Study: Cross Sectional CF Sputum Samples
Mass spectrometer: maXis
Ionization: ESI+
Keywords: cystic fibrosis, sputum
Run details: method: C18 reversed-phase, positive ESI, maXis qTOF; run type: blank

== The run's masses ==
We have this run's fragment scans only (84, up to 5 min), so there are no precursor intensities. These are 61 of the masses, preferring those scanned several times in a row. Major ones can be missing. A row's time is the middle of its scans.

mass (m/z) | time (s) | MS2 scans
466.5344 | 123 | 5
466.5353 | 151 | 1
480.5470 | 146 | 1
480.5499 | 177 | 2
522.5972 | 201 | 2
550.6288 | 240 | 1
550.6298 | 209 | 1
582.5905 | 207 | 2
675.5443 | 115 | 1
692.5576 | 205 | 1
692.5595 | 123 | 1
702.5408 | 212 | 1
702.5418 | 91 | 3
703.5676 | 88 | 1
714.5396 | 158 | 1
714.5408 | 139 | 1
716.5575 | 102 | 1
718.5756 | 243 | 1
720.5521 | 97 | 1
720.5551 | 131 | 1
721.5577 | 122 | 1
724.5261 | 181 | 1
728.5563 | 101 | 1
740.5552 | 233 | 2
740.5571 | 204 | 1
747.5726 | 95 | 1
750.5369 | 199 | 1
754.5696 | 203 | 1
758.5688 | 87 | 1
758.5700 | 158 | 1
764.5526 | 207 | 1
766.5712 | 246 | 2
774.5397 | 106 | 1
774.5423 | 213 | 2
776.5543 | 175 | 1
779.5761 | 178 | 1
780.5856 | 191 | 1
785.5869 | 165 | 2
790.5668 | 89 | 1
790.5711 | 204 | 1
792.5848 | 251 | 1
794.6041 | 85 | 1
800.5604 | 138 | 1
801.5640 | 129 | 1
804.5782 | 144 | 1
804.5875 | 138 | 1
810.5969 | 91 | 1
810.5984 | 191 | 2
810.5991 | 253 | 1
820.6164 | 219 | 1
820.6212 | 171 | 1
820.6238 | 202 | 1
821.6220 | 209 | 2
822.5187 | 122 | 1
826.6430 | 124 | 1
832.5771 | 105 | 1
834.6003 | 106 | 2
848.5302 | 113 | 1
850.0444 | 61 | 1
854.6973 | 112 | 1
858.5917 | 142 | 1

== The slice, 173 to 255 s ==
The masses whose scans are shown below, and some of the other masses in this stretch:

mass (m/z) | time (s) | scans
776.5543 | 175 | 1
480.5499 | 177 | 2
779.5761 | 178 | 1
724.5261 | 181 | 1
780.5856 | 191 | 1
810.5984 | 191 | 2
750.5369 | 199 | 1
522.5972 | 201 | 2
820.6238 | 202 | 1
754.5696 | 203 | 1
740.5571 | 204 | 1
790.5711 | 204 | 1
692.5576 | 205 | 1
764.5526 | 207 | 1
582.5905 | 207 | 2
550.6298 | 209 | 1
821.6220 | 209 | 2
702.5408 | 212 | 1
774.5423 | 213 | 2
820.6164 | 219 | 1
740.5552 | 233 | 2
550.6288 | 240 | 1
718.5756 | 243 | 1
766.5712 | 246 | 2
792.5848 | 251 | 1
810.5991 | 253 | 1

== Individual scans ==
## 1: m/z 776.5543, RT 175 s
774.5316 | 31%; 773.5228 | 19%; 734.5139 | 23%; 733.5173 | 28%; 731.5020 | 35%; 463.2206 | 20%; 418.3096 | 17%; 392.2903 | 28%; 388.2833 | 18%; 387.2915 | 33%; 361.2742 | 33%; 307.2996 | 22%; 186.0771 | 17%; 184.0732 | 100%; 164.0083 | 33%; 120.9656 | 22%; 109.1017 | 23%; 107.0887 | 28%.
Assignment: The ion is best explained as C45H79NO7P+.
Fragment ions:
  734.5139 C42H73NO7P+ loss of C3H6
  733.5173 C43H74O7P+ loss of C2H5N
  731.5020 C43H72O7P+ loss of C2H7N
  392.2903 C20H43NO4P+
  388.2833 C24H38NO3+
  361.2742 C23H37O3+
  307.2996 C21H39O+
  109.1017 C8H13+

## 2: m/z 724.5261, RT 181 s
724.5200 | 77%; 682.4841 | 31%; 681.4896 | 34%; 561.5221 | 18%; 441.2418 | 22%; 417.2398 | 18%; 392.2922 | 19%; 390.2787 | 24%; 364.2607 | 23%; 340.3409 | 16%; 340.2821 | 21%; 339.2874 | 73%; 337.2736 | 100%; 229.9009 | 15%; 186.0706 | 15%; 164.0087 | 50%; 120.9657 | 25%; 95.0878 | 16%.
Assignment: Not annotated.

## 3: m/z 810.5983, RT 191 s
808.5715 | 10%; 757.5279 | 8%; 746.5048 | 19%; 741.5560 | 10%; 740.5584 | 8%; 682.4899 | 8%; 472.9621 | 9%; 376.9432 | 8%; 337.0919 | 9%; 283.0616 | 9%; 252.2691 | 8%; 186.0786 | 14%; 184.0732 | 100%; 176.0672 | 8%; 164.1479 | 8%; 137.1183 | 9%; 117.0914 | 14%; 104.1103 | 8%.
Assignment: Likely the lipid PC 38:4 (C46H84NO8P, [M+H]+).
Fragment ions:
  740.5584 C42H79NO7P+ loss of C4H6O
  283.0616 C16H11O5+
  252.2691 C17H34N+
  117.0914 C6H13O2+

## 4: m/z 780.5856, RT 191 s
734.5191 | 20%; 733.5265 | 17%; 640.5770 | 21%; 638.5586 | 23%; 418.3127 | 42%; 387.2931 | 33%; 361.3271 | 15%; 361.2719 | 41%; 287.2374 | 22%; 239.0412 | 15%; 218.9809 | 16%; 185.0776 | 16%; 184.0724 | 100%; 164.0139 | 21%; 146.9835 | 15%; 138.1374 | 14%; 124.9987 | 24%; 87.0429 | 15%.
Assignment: Best ion formula, uncertain: C45H83NO7P+.
Fragment ions:
  734.5191 C43H75O7P+•
  640.5770 C39H79NO3P+ loss of C6H4O4
  418.3127 C29H40NO+
  387.2931 C28H37N+•
  361.2719 C23H37O3+
  287.2374 C20H31O+
  124.9987 C2H6O4P+
  87.0429 C4H7O2+

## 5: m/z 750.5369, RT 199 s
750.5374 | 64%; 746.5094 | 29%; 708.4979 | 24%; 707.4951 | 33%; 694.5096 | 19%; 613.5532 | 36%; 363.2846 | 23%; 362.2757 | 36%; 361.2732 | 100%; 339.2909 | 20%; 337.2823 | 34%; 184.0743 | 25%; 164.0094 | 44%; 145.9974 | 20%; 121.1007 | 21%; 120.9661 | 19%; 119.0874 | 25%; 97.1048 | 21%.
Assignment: By mass alone: 121.1007 C9H13+.

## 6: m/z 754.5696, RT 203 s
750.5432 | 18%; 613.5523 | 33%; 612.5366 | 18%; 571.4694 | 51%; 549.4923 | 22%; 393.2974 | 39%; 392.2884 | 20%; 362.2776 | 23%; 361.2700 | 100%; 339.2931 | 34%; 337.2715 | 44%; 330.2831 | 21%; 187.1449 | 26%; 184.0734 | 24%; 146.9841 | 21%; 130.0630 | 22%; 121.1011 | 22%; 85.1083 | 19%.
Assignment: Losses from the precursor: C2H8NO4P to 613.5523. By mass alone: 121.1011 C9H13+.

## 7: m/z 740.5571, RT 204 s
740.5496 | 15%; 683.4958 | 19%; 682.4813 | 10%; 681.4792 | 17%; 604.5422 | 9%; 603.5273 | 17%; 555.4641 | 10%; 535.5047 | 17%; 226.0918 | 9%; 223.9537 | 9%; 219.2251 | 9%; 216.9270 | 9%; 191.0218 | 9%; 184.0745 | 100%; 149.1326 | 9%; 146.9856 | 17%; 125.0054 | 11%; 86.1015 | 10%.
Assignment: Likely the lipid PC O-34:4 (C42H78NO7P, [M+H]+).
Fragment ions:
  682.4813 C38H69NO7P+ loss of C4H10
  604.5422 C35H75NO4P+ loss of C7H4O3
  535.5047 C35H67O3+
  149.1326 C11H17+

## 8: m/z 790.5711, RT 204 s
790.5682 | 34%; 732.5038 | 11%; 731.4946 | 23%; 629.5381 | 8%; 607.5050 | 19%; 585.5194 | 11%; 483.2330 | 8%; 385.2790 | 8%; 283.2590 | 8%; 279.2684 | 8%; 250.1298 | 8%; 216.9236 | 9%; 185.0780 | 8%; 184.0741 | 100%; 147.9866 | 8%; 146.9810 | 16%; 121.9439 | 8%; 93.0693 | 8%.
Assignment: Best ion formula, uncertain: C44H82NNaO7P+. Another ion of the same compound would help confirm this.
Fragment ions:
  790.5682 C44H82NNaO7P+ precursor
  732.5038 C41H74NaO7P+•
  731.4946 C41H73NaO7P+ loss of C3H9N
  279.2684 C19H35O+
  93.0693 C7H9+

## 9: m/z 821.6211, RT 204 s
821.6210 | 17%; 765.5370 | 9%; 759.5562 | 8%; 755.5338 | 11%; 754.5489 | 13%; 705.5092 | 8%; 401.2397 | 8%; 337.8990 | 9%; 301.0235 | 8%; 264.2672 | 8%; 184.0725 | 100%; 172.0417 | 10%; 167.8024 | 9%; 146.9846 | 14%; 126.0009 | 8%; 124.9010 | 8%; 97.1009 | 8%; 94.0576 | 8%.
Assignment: Likely the lipid PC O-40:6 (C48H86NO7P, [M+H]+). What was isolated is the M+1 isotope of that ion.

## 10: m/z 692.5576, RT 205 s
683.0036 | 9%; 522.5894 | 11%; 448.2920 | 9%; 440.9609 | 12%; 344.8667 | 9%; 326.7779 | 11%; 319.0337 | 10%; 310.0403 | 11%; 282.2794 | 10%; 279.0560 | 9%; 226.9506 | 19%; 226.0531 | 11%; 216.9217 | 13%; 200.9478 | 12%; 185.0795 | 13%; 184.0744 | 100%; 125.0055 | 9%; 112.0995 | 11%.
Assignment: Level 3: PC O-30:0 | C38H78NO7P | [M+H]+. Sum composition; the individual chains are not resolved.
Fragment ions:
  282.2794 C18H36NO+

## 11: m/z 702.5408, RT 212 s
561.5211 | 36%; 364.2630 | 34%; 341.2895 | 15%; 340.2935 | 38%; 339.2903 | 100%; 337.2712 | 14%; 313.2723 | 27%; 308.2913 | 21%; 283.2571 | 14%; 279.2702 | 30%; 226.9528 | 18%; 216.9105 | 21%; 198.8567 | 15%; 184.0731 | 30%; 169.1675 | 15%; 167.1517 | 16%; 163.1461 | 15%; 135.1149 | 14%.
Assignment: Losses from the precursor: C2H8NO4P to 561.5211.

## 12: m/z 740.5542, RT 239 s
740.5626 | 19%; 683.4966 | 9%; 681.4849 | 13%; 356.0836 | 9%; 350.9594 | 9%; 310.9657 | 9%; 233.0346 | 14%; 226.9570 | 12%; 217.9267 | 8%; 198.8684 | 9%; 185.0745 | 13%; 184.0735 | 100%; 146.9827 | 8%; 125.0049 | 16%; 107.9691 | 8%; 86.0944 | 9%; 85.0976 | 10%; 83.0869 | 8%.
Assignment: Likely the lipid PC O-34:4 (C42H78NO7P, [M+H]+).
Fragment ions:
  740.5626 C42H79NO7P+ precursor
  683.4966 C39H72O7P+ loss of C3H7N
  681.4849 C39H70O7P+ loss of C3H9N
  233.0346 C12H10O3P+

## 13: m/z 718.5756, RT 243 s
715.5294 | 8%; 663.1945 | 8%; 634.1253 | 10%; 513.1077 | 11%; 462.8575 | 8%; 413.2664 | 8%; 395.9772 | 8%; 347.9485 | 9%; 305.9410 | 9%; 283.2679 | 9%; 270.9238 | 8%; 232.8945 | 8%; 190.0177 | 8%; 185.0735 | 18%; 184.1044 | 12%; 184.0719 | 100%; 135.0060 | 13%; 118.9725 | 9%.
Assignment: Best ion formula, uncertain: C40H81NO7P+. Class: Glycerophospholipids.
Fragment ions:
  413.2664 C19H42O7P+

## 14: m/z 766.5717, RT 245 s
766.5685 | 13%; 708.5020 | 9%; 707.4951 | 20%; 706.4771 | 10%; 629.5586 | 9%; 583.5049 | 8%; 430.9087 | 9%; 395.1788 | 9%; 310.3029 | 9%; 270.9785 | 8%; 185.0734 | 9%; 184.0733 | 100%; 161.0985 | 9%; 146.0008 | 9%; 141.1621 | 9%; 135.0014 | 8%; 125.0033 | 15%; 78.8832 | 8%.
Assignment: Ion formula C44H81NO7P+; adduct and structure open. Class: Glycerophospholipids.
Fragment ions:
  766.5685 C44H81NO7P+ precursor
  583.5049 C39H67O3+ loss of C5H14NO4P
  146.0008 C4H5NO3P+

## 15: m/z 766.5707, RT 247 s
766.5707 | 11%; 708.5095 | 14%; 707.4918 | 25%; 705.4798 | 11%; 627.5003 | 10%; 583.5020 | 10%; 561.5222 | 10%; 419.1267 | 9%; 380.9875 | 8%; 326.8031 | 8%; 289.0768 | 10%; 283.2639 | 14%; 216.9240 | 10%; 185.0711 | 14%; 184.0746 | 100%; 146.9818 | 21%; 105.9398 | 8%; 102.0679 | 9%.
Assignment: Best ion formula, uncertain: C44H81NO7P+. Class: Glycerophospholipids.
Fragment ions:
  766.5707 C44H81NO7P+ precursor
  708.5095 C41H73O7P+•
  561.5222 C37H69O3+
  283.2639 C18H35O2+

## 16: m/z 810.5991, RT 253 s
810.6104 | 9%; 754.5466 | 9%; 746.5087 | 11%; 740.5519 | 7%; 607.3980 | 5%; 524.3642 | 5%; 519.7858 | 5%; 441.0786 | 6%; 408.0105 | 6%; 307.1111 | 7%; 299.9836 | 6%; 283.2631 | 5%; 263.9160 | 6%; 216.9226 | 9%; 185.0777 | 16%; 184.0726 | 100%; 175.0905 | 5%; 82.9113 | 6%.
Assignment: [M+H]+ of PC 38:4, C46H84NO8P (rule-based lipid annotation). Only the total of carbons and double bonds is known.
Fragment ions:
  283.2631 C18H35O2+

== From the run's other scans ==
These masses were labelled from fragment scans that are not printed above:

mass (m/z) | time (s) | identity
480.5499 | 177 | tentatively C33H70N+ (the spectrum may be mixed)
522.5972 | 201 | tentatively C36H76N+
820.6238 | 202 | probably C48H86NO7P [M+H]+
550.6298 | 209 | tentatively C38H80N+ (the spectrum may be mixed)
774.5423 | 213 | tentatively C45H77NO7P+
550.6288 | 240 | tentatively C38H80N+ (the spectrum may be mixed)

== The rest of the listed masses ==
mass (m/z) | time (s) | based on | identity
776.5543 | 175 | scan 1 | C45H79NO7P+
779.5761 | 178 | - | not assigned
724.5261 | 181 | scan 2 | not assigned
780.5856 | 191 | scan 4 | tentatively C45H83NO7P+
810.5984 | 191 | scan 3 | likely PC 38:4, C46H84NO8P [M+H]+
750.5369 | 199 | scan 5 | not assigned
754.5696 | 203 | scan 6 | not assigned
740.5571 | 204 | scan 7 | likely PC O-34:4, C42H78NO7P [M+H]+
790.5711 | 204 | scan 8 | tentatively C44H82NNaO7P+
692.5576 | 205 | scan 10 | PC O-30:0, C38H78NO7P [M+H]+
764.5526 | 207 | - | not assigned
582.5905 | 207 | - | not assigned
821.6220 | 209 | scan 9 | perhaps an isotope peak of C48H87NO7P+
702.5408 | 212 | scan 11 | not assigned
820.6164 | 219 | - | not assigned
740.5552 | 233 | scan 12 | likely PC O-34:4, C42H78NO7P [M+H]+
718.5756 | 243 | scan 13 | tentatively C40H81NO7P+
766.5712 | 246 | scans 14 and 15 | C44H81NO7P+
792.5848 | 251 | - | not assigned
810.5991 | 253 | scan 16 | PC 38:4, C46H84NO8P [M+H]+